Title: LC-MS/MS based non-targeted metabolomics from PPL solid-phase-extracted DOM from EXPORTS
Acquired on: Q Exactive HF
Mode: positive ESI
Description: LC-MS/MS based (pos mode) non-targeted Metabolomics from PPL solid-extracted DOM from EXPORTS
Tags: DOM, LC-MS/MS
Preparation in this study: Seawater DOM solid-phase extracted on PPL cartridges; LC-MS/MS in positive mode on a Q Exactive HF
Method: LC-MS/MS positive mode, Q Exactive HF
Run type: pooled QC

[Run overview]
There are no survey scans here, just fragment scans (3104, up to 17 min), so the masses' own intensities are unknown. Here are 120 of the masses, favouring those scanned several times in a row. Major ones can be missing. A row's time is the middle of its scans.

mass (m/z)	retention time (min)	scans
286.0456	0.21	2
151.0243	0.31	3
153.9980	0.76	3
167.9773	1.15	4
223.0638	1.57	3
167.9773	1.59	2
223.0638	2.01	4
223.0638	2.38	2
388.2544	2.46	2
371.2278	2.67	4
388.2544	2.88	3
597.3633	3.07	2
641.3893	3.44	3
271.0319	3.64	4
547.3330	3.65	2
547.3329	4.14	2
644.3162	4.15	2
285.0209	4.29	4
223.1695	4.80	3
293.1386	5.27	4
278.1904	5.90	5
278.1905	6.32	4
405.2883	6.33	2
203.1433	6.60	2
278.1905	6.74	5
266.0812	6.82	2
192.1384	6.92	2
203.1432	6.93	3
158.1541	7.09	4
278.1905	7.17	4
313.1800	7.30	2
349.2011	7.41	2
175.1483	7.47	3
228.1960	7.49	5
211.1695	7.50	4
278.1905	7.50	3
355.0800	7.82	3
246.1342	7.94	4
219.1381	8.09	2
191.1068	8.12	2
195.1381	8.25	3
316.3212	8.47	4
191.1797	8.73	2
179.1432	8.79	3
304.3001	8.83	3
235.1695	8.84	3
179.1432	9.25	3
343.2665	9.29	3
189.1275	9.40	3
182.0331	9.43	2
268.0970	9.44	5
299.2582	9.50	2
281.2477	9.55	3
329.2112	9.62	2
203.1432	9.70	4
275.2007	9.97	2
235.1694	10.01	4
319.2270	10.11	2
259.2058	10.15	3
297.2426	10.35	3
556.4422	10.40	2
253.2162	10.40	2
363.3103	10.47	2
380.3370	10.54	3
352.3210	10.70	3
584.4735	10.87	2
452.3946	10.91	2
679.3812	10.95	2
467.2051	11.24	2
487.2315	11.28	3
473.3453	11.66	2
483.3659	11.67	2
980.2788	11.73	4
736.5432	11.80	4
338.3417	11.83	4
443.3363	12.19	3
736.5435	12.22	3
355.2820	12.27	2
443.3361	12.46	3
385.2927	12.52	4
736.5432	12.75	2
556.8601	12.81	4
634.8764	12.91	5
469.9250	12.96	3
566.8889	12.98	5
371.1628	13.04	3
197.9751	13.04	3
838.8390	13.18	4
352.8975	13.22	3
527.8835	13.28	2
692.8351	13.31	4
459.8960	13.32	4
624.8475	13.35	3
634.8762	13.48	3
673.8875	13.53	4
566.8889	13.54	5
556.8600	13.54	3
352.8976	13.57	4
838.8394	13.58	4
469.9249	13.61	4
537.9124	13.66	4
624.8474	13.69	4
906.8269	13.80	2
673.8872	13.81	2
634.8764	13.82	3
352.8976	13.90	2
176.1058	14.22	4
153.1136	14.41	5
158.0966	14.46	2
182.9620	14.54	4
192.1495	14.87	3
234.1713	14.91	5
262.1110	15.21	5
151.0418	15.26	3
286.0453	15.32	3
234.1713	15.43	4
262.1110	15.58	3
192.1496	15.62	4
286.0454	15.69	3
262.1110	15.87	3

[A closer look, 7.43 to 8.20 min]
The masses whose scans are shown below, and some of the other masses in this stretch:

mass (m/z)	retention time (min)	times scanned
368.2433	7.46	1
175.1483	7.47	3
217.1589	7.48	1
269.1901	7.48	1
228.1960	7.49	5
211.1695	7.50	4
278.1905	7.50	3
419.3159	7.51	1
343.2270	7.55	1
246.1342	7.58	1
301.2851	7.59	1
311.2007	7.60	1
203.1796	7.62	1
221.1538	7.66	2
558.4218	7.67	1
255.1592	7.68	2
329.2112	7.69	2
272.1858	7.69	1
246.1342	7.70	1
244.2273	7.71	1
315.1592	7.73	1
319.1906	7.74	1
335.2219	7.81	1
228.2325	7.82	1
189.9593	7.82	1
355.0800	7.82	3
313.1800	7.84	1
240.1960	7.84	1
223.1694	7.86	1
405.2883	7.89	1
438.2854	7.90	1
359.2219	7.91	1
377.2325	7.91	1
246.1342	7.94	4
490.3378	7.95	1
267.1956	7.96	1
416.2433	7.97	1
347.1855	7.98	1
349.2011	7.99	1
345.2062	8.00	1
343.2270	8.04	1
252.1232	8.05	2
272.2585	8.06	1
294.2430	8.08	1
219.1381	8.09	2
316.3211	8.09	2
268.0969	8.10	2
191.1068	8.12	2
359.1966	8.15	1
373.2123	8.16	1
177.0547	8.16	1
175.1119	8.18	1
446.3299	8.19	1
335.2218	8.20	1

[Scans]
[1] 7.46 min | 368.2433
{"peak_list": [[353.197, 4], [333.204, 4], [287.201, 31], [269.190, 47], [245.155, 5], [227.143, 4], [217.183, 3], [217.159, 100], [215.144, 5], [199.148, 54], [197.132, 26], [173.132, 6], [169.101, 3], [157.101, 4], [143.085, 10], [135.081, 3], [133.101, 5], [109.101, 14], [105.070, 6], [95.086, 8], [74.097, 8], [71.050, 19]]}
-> Level 4: C20H34NO5+.
Peaks:
  71.050 = C4H7O+
  95.086 = C7H11+
  105.070 = C8H9+
  109.101 = C8H13+
  133.101 = C10H13+
  143.085 = C11H11+
  157.101 = C12H13+
  173.132 = C13H17+ (loss of C7H17NO5)
  197.132 = C15H17+
  199.148 = C15H19+
  217.159 = C15H21O+ (loss of C5H13NO4)
  269.190 = C19H25O+
  287.201 = C19H27O2+

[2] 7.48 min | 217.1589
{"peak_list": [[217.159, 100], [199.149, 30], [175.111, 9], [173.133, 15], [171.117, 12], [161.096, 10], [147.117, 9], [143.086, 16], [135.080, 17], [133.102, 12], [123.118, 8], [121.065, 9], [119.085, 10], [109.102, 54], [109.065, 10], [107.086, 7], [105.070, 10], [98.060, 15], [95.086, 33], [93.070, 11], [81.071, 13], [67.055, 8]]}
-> The ion is C15H21O+.
Peaks:
  67.055 = C5H7+ (loss of C10H14O)
  81.071 = C6H9+ (loss of C9H12O)
  93.070 = C7H9+ (loss of C8H12O)
  95.086 = C7H11+ (loss of C8H10O)
  105.070 = C8H9+ (loss of C7H12O)
  107.086 = C8H11+ (loss of C7H10O)
  109.065 = C7H9O+ (loss of C8H12)
  109.102 = C8H13+ (loss of C7H8O)
  119.085 = C9H11+ (loss of C6H10O)
  121.065 = C8H9O+ (loss of C7H12)
  123.118 = C9H15+ (loss of C6H6O)
  133.102 = C10H13+ (loss of C5H8O)
  135.080 = C9H11O+ (loss of C6H10)
  143.086 = C11H11+ (loss of C4H10O)
  147.117 = C11H15+ (loss of C4H6O)
  161.096 = C11H13O+ (loss of C4H8)
  171.117 = C13H15+ (loss of C2H6O)
  173.133 = C13H17+ (loss of C2H4O)
  175.111 = C12H15O+ (loss of C3H6)
  199.149 = C15H19+ (loss of H2O)
  217.159 = precursor

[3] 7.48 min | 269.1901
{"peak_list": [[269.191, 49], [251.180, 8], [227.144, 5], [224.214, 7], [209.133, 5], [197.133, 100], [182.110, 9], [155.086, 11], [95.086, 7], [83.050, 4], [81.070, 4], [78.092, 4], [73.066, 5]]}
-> The ion is C19H25O+.
Peaks:
  73.066 = C4H9O+ (loss of C15H16)
  95.086 = C7H11+ (loss of C12H14O)
  155.086 = C12H11+ (loss of C7H14O)
  197.133 = C15H17+ (loss of C4H8O)
  209.133 = C16H17+ (loss of C3H8O)
  227.144 = C16H19O+ (loss of C3H6)
  251.180 = C19H23+ (loss of H2O)
  269.191 = precursor

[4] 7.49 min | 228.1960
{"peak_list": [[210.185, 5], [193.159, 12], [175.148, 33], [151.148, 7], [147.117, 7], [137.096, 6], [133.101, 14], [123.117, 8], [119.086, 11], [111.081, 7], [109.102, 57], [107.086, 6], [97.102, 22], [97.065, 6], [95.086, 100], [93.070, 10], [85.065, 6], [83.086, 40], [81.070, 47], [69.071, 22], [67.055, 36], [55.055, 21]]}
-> The ion is C13H26NO2+.
Peaks:
  55.055 = C4H7+ (loss of C9H19NO2)
  67.055 = C5H7+ (loss of C8H19NO2)
  69.071 = C5H9+ (loss of C8H17NO2)
  81.070 = C6H9+ (loss of C7H17NO2)
  83.086 = C6H11+ (loss of C7H15NO2)
  85.065 = C5H9O+ (loss of C8H17NO)
  93.070 = C7H9+
  95.086 = C7H11+ (loss of C6H15NO2)
  97.065 = C6H9O+ (loss of C7H17NO)
  97.102 = C7H13+ (loss of C6H13NO2)
  107.086 = C8H11+
  109.102 = C8H13+ (loss of C5H13NO2)
  111.081 = C7H11O+ (loss of C6H15NO)
  119.086 = C9H11+
  123.117 = C9H15+ (loss of C4H11NO2)
  133.101 = C10H13+
  147.117 = C11H15+
  151.148 = C11H19+ (loss of C2H7NO2)
  175.148 = C13H19+ (loss of 2 H2O + NH3)
  193.159 = C13H21O+ (loss of H2O + NH3)
  210.185 = C13H24NO+ (loss of H2O)

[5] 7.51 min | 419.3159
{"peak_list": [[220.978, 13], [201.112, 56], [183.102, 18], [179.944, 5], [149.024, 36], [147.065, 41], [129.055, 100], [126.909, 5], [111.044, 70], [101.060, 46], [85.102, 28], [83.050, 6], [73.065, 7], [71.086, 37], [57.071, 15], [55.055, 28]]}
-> The ion is C26H43O4+.
Peaks:
  55.055 = C4H7+
  57.071 = C4H9+
  71.086 = C5H11+
  73.065 = C4H9O+
  83.050 = C5H7O+
  85.102 = C6H13+
  101.060 = C5H9O2+
  111.044 = C6H7O2+
  129.055 = C6H9O3+
  147.065 = C6H11O4+
  149.024 = C8H5O3+
  183.102 = C10H15O3+
  201.112 = C10H17O4+

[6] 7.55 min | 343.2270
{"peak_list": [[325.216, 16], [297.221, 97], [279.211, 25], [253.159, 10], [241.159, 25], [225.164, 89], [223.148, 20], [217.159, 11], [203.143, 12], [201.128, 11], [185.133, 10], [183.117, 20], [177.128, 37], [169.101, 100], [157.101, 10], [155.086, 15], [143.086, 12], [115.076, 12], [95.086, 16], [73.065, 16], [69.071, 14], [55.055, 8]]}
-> The ion is C22H31O3+.
Peaks:
  55.055 = C4H7+
  69.071 = C5H9+
  73.065 = C4H9O+
  95.086 = C7H11+
  115.076 = C6H11O2+
  143.086 = C11H11+
  155.086 = C12H11+ (loss of C10H20O3)
  157.101 = C12H13+ (loss of C10H18O3)
  169.101 = C13H13+ (loss of C9H18O3)
  177.128 = C12H17O+ (loss of C10H14O2)
  183.117 = C14H15+ (loss of C8H16O3)
  185.133 = C14H17+ (loss of C8H14O3)
  201.128 = C14H17O+ (loss of C8H14O2)
  203.143 = C14H19O+ (loss of C8H12O2)
  217.159 = C15H21O+ (loss of C7H10O2)
  223.148 = C17H19+ (loss of C5H12O3)
  225.164 = C17H21+ (loss of C5H10O3)
  241.159 = C17H21O+ (loss of C5H10O2)
  253.159 = C18H21O+ (loss of C4H10O2)
  279.211 = C21H27+ (loss of CH2O2 + H2O)
  325.216 = C22H29O2+ (loss of H2O)

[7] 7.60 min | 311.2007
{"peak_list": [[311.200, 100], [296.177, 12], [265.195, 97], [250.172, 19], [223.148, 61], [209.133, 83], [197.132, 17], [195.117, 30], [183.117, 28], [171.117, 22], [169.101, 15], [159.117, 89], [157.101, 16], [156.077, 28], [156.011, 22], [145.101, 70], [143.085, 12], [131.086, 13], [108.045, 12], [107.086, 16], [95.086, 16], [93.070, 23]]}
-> The ion is C21H27O2+.
Peaks:
  93.070 = C7H9+
  95.086 = C7H11+
  107.086 = C8H11+
  131.086 = C10H11+ (loss of C11H16O2)
  143.085 = C11H11+ (loss of C10H16O2)
  145.101 = C11H13+ (loss of C10H14O2)
  157.101 = C12H13+ (loss of C9H14O2)
  159.117 = C12H15+ (loss of C9H12O2)
  169.101 = C13H13+ (loss of C8H14O2)
  171.117 = C13H15+ (loss of C8H12O2)
  183.117 = C14H15+ (loss of C7H12O2)
  195.117 = C15H15+ (loss of C6H12O2)
  209.133 = C16H17+ (loss of C5H10O2)
  223.148 = C17H19+ (loss of C4H8O2)
  250.172 = C19H22+•
  296.177 = C20H24O2+•
  311.200 = precursor

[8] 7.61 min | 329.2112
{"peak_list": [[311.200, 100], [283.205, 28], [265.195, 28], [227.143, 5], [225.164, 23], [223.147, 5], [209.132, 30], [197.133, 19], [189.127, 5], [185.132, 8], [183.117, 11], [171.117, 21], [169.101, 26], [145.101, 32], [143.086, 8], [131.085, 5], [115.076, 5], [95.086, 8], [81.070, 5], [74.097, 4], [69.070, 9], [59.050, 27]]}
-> The ion is C21H29O3+.
Peaks:
  59.050 = C3H7O+
  69.070 = C5H9+
  81.070 = C6H9+
  95.086 = C7H11+
  115.076 = C6H11O2+
  131.085 = C10H11+ (loss of C11H18O3)
  143.086 = C11H11+ (loss of C10H18O3)
  145.101 = C11H13+ (loss of C10H16O3)
  169.101 = C13H13+ (loss of C8H16O3)
  171.117 = C13H15+ (loss of C8H14O3)
  183.117 = C14H15+ (loss of C7H14O3)
  185.132 = C14H17+ (loss of C7H12O3)
  189.127 = C13H17O+ (loss of C8H12O2)
  197.133 = C15H17+ (loss of C6H12O3)
  209.132 = C16H17+ (loss of C5H12O3)
  225.164 = C17H21+ (loss of C4H8O3)
  227.143 = C16H19O+ (loss of C5H10O2)
  265.195 = C20H25+ (loss of CH2O2 + H2O)

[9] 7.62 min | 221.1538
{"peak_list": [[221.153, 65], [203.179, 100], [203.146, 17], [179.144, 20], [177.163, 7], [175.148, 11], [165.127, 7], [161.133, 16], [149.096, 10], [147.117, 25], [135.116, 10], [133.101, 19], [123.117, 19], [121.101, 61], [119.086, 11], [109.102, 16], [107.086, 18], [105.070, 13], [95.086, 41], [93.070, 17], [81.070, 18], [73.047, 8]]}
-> The ion is C14H21O2+.
Peaks:
  81.070 = C6H9+ (loss of C8H12O2)
  93.070 = C7H9+ (loss of C7H12O2)
  95.086 = C7H11+ (loss of C7H10O2)
  105.070 = C8H9+ (loss of C6H12O2)
  107.086 = C8H11+ (loss of C6H10O2)
  109.102 = C8H13+ (loss of C6H8O2)
  119.086 = C9H11+ (loss of C5H10O2)
  121.101 = C9H13+ (loss of C5H8O2)
  123.117 = C9H15+ (loss of C5H6O2)
  133.101 = C10H13+ (loss of C4H8O2)
  135.116 = C10H15+ (loss of C4H6O2)
  147.117 = C11H15+ (loss of C3H6O2)
  149.096 = C10H13O+ (loss of C4H8O)
  161.133 = C12H17+ (loss of C2H4O2)
  165.127 = C11H17O+ (loss of C3H4O)
  175.148 = C13H19+ (loss of CH2O2)
  179.144 = C12H19O+ (loss of C2H2O)
  221.153 = precursor

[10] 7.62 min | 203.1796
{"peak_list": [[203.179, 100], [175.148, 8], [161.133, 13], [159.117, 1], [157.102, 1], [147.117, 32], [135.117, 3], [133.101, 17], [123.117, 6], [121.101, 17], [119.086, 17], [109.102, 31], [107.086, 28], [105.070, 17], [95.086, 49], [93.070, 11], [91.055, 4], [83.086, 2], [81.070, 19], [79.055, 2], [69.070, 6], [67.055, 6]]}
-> The ion is C15H23+.
Peaks:
  67.055 = C5H7+ (loss of C10H16)
  69.070 = C5H9+ (loss of C10H14)
  79.055 = C6H7+ (loss of C9H16)
  81.070 = C6H9+ (loss of C9H14)
  91.055 = C7H7+ (loss of C8H16)
  93.070 = C7H9+ (loss of C8H14)
  95.086 = C7H11+ (loss of C8H12)
  105.070 = C8H9+ (loss of C7H14)
  107.086 = C8H11+ (loss of C7H12)
  109.102 = C8H13+ (loss of C7H10)
  119.086 = C9H11+ (loss of C6H12)
  121.101 = C9H13+ (loss of C6H10)
  123.117 = C9H15+ (loss of C6H8)
  133.101 = C10H13+ (loss of C5H10)
  135.117 = C10H15+ (loss of C5H8)
  147.117 = C11H15+ (loss of C4H8)
  161.133 = C12H17+ (loss of C3H6)
  175.148 = C13H19+ (loss of C2H4)
  203.179 = precursor

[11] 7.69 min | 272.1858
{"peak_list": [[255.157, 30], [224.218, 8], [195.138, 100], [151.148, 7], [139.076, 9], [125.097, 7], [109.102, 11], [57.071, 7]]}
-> Likely formula C14H22O4 ([M+NH4]+, ion C14H26NO4+).
Peaks:
  57.071 = C4H9+
  109.102 = C8H13+ (loss of C6H13NO4)
  125.097 = C8H13O+ (loss of C6H13NO3)
  139.076 = C8H11O2+ (loss of C6H15NO2)
  151.148 = C11H19+ (loss of C3H7NO4)
  195.138 = C12H19O2+ (loss of C2H7NO2)

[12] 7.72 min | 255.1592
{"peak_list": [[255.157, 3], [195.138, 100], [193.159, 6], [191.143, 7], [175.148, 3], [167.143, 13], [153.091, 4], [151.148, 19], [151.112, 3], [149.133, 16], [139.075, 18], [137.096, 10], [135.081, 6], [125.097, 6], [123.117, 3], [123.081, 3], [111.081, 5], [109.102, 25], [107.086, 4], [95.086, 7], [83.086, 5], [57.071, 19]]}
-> Appears at about the same time as scan 11, and the two masses fit one molecule, C14H22O4, as [M+NH4]+ there and [M+H]+ here. The ion is then C14H23O4+.
Peaks:
  57.071 = C4H9+ (loss of C10H14O4)
  83.086 = C6H11+ (loss of C8H12O4)
  95.086 = C7H11+ (loss of C7H12O4)
  109.102 = C8H13+ (loss of C6H10O4)
  111.081 = C7H11O+ (loss of C7H12O3)
  125.097 = C8H13O+ (loss of C6H10O3)
  135.081 = C9H11O+ (loss of C5H12O3)
  137.096 = C9H13O+ (loss of C5H10O3)
  139.075 = C8H11O2+ (loss of C6H12O2)
  149.133 = C11H17+ (loss of C3H6O4)
  151.148 = C11H19+ (loss of C3H4O4)
  167.143 = C11H19O+ (loss of C3H4O3)
  191.143 = C13H19O+ (loss of CH2O2 + H2O)
  193.159 = C13H21O+ (loss of CH2O3)
  195.138 = C12H19O2+ (loss of C2H4O2)
  255.157 = precursor

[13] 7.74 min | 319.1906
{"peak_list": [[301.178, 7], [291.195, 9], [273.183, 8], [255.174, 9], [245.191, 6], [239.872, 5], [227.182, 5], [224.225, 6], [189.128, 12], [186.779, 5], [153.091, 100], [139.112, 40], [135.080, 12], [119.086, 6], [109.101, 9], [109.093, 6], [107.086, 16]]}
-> The ion is C19H27O4+.
Peaks:
  107.086 = C8H11+
  109.101 = C8H13+
  119.086 = C9H11+
  135.080 = C9H11O+ (loss of C10H16O3)
  139.112 = C9H15O+ (loss of C10H12O3)
  153.091 = C9H13O2+ (loss of C10H14O2)
  189.128 = C13H17O+ (loss of C6H10O3)
  245.191 = C17H25O+ (loss of C2H2O3)

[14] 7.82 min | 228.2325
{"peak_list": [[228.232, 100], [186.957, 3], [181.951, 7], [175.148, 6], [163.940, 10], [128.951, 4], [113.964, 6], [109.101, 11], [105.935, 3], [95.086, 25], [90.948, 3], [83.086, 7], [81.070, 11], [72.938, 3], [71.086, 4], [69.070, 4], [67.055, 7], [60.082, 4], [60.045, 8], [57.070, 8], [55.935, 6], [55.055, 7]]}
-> Likely formula C14H29NO ([M+H]+, ion C14H30NO+).
Peaks:
  55.055 = C4H7+ (loss of C10H23NO)
  57.070 = C4H9+ (loss of C10H21NO)
  60.045 = C2H6NO+ (loss of C12H24)
  60.082 = C3H10N+ (loss of C11H20O)
  67.055 = C5H7+
  69.070 = C5H9+ (loss of C9H21NO)
  71.086 = C5H11+ (loss of C9H19NO)
  81.070 = C6H9+
  83.086 = C6H11+ (loss of C8H19NO)
  95.086 = C7H11+
  109.101 = C8H13+
  228.232 = precursor

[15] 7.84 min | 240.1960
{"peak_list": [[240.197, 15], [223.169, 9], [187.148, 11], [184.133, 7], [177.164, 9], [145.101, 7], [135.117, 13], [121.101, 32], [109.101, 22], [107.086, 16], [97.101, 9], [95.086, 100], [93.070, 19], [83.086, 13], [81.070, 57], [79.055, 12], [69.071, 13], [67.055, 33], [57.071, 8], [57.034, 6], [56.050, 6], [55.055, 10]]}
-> The ion is C14H26NO2+.
Peaks:
  55.055 = C4H7+ (loss of C10H19NO2)
  57.034 = C3H5O+ (loss of C11H21NO)
  57.071 = C4H9+ (loss of C10H17NO2)
  67.055 = C5H7+ (loss of C9H19NO2)
  69.071 = C5H9+ (loss of C9H17NO2)
  79.055 = C6H7+ (loss of C8H19NO2)
  81.070 = C6H9+ (loss of C8H17NO2)
  83.086 = C6H11+ (loss of C8H15NO2)
  93.070 = C7H9+ (loss of C7H17NO2)
  95.086 = C7H11+ (loss of C7H15NO2)
  97.101 = C7H13+ (loss of C7H13NO2)
  107.086 = C8H11+ (loss of C6H15NO2)
  109.101 = C8H13+ (loss of C6H13NO2)
  121.101 = C9H13+ (loss of C5H13NO2)
  135.117 = C10H15+ (loss of C4H11NO2)
  145.101 = C11H13+
  177.164 = C13H21+ (loss of CH5NO2)
  184.133 = C10H18NO2+ (loss of C4H8)
  187.148 = C14H19+ (loss of 2 H2O + NH3)
  223.169 = C14H23O2+ (loss of NH3)
  240.197 = precursor

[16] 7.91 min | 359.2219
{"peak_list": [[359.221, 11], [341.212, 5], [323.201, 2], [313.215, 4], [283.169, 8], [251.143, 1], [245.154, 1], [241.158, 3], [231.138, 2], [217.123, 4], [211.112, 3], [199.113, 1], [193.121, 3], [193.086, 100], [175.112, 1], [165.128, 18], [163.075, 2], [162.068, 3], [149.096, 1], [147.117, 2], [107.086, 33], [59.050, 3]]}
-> The ion is C22H31O4+.
Peaks:
  107.086 = C8H11+
  165.128 = C11H17O+ (loss of C11H14O3)
  193.086 = C11H13O3+ (loss of C11H18O)
  217.123 = C14H17O2+ (loss of C8H14O2)
  283.169 = C19H23O2+ (loss of C3H8O2)
  341.212 = C22H29O3+ (loss of H2O)
  359.221 = precursor

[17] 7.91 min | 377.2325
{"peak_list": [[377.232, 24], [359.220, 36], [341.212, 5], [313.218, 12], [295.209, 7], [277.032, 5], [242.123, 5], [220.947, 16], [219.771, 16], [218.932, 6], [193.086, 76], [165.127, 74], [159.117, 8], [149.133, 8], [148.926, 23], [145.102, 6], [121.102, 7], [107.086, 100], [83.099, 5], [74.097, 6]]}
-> The ion is C22H33O5+.
Peaks:
  107.086 = C8H11+
  121.102 = C9H13+
  145.102 = C11H13+
  149.133 = C11H17+
  159.117 = C12H15+
  165.127 = C11H17O+
  193.086 = C11H13O3+ (loss of C11H20O2)
  341.212 = C22H29O3+ (loss of 2 H2O)
  377.232 = precursor

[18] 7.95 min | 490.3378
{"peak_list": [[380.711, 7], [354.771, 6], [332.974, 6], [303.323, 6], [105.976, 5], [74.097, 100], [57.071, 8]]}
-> Small ions: 74.097 C4H12N+. Ranked ion formulas (unconfirmed): C25H48NO8+ 0.20. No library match.

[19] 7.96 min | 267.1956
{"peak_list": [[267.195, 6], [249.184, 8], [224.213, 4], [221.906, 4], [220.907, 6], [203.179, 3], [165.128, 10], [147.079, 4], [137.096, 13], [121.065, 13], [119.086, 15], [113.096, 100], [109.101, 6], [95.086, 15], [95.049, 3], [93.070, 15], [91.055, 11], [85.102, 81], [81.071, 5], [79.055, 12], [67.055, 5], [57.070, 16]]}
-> The ion is C16H27O3+.
Peaks:
  57.070 = C4H9+
  67.055 = C5H7+
  79.055 = C6H7+ (loss of C10H20O3)
  81.071 = C6H9+ (loss of C10H18O3)
  85.102 = C6H13+ (loss of C10H14O3)
  91.055 = C7H7+ (loss of C9H20O3)
  93.070 = C7H9+ (loss of C9H18O3)
  95.086 = C7H11+ (loss of C9H16O3)
  109.101 = C8H13+ (loss of C8H14O3)
  113.096 = C7H13O+ (loss of C9H14O2)
  119.086 = C9H11+ (loss of C7H16O3)
  121.065 = C8H9O+ (loss of C8H18O2)
  137.096 = C9H13O+ (loss of C7H14O2)
  165.128 = C11H17O+ (loss of C5H10O2)
  267.195 = precursor

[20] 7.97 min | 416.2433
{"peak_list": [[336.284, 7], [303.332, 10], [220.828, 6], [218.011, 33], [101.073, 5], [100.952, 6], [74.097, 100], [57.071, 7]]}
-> Best ion formula, uncertain: C24H34NO5+.
Peaks:
  57.071 = C4H9+
  74.097 = C4H12N+

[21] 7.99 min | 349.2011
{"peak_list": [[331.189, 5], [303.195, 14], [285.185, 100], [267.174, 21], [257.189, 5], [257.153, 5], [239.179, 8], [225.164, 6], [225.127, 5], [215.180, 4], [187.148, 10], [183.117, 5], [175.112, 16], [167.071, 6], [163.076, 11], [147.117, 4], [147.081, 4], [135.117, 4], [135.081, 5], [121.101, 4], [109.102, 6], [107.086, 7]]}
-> Likely formula C20H28O5 ([M+H]+, ion C20H29O5+).
Peaks:
  107.086 = C8H11+
  109.102 = C8H13+
  121.101 = C9H13+
  135.081 = C9H11O+
  135.117 = C10H15+
  147.081 = C10H11O+
  147.117 = C11H15+
  163.076 = C10H11O2+ (loss of C10H18O3)
  167.071 = C9H11O3+ (loss of C11H18O2)
  175.112 = C12H15O+ (loss of C8H14O4)
  183.117 = C14H15+ (loss of C6H14O5)
  187.148 = C14H19+ (loss of C6H10O5)
  215.180 = C16H23+ (loss of C4H6O5)
  225.164 = C17H21+ (loss of C3H8O5)
  239.179 = C18H23+ (loss of C2H6O5)
  267.174 = C19H23O+
  285.185 = C19H25O2+ (loss of CH2O2 + H2O)

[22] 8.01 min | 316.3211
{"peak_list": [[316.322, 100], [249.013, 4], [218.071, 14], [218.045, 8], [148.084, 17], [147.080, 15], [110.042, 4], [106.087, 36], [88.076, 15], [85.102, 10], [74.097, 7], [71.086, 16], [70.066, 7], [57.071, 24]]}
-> The ion is C19H42NO2+.
Peaks:
  57.071 = C4H9+
  71.086 = C5H11+
  85.102 = C6H13+
  316.322 = precursor

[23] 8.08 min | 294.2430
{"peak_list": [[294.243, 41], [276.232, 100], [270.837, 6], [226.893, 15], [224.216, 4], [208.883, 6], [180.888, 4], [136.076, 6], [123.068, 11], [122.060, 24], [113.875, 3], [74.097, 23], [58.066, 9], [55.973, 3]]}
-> Likely formula C18H31NO2 ([M+H]+, ion C18H32NO2+).
Structure candidates for C18H31NO2 [M+H]+, most likely first:
  7'-multijuguinol, CCCCCC(O)CCCCCCc1ccc(O)c(C)n1 (13%)
  8'-multijuguinol, CCCCC(O)CCCCCCCc1ccc(O)c(C)n1 (9%)
  not listed (78%)
Peaks:
  58.066 = C3H8N+
  74.097 = C4H12N+
  122.060 = C7H8NO+ (loss of C11H24O)
  123.068 = C7H9NO+•
  136.076 = C8H10NO+ (loss of C10H22O)
  276.232 = C18H30NO+ (loss of H2O)
  294.243 = precursor

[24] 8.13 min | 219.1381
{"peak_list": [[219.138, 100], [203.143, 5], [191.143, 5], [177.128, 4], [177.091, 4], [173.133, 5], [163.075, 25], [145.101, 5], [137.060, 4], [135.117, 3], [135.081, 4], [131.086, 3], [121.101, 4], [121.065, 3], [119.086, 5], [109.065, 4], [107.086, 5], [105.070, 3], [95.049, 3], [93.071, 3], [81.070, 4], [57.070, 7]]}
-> The ion is C14H19O2+.
Peaks:
  57.070 = C4H9+ (loss of C10H10O2)
  81.070 = C6H9+ (loss of C8H10O2)
  93.071 = C7H9+ (loss of C7H10O2)
  95.049 = C6H7O+ (loss of C8H12O)
  105.070 = C8H9+ (loss of C6H10O2)
  107.086 = C8H11+ (loss of C6H8O2)
  109.065 = C7H9O+ (loss of C7H10O)
  119.086 = C9H11+ (loss of C5H8O2)
  121.065 = C8H9O+ (loss of C6H10O)
  121.101 = C9H13+ (loss of C5H6O2)
  131.086 = C10H11+ (loss of C4H8O2)
  135.081 = C9H11O+ (loss of C5H8O)
  135.117 = C10H15+ (loss of C4H4O2)
  137.060 = C8H9O2+ (loss of C6H10)
  145.101 = C11H13+ (loss of C3H6O2)
  163.075 = C10H11O2+ (loss of C4H8)
  173.133 = C13H17+ (loss of CH2O2)
  177.091 = C11H13O2+ (loss of C3H6)
  177.128 = C12H17O+ (loss of C2H2O)
  191.143 = C13H19O+ (loss of CO)
  219.138 = precursor

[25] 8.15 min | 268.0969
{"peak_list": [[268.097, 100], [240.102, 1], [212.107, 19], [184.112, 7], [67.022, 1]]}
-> The ion is C16H14NO3+.
Peaks:
  184.112 = C13H14N+ (loss of C3O3)
  212.107 = C14H14NO+ (loss of C2O2)
  240.102 = C15H14NO2+ (loss of CO)
  268.097 = precursor

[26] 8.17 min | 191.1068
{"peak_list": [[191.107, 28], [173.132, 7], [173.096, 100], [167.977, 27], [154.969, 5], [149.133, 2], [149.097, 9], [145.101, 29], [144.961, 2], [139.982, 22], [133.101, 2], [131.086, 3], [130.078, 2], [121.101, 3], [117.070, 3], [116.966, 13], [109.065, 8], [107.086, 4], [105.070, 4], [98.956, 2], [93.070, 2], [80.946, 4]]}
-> The ion is C12H15O2+.
Structure candidates for C12H14O2 [M+H]+, most likely first:
  Ligustilide, CCCC=C1OC(=O)C2=C1CCC=C2 (14%)
  not listed (86%)
Peaks:
  109.065 = C7H9O+ (loss of C5H6O)
  145.101 = C11H13+ (loss of CH2O2)
  149.097 = C10H13O+ (loss of C2H2O)
  173.096 = C12H13O+ (loss of H2O)
  191.107 = precursor

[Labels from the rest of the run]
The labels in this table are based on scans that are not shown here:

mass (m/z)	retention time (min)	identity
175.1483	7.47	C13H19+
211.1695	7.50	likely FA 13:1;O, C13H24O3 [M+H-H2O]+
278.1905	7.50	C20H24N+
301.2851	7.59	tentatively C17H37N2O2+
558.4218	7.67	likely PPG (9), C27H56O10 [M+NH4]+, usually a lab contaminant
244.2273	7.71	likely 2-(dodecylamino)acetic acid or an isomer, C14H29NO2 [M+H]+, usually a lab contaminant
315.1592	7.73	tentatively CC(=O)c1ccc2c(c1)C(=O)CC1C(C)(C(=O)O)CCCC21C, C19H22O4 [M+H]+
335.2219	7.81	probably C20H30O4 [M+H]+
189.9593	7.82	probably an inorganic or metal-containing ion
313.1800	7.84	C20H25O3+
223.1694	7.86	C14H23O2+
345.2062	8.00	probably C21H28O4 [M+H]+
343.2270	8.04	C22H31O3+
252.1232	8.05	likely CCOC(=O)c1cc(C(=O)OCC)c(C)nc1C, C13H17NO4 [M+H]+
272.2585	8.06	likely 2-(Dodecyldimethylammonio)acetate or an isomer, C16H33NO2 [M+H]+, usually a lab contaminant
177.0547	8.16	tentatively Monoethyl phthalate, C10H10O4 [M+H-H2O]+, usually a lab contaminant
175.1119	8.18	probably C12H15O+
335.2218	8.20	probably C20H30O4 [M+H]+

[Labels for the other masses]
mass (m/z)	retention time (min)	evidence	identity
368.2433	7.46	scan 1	C20H34NO5+
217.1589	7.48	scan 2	C15H21O+
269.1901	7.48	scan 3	C19H25O+
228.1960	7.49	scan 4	C13H26NO2+
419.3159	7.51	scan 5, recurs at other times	C26H43O4+ (perhaps background, or a peak's tail)
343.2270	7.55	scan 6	C22H31O3+
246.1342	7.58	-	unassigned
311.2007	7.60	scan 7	C21H27O2+
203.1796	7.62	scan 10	C15H23+
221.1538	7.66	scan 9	C14H21O2+
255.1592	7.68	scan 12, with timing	probably [M+H]+ of the molecule that gives 272.1858 (C14H22O4)
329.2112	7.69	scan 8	C21H29O3+
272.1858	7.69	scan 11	probably C14H22O4 [M+NH4]+
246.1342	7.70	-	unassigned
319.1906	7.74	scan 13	C19H27O4+
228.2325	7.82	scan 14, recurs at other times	probably C14H29NO [M+H]+ (perhaps background, or a peak's tail)
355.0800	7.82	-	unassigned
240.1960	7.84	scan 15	C14H26NO2+
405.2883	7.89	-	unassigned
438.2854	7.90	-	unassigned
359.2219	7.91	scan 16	C22H31O4+
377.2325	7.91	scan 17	C22H33O5+
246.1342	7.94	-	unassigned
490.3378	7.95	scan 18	unassigned
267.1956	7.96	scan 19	C16H27O3+
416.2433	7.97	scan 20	tentatively C24H34NO5+
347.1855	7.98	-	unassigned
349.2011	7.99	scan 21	probably C20H28O5 [M+H]+
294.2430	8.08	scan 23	probably C18H31NO2 [M+H]+
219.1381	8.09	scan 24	C14H19O2+
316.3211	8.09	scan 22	C19H42NO2+
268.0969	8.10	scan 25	C16H14NO3+
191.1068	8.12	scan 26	C12H15O2+
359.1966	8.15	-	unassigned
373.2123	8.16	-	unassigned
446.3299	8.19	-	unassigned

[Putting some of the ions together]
- At 7.69 min, 2 masses probably come from one molecule, C14H22O4: 272.1858 [M+NH4]+ and 255.1592 [M+H]+.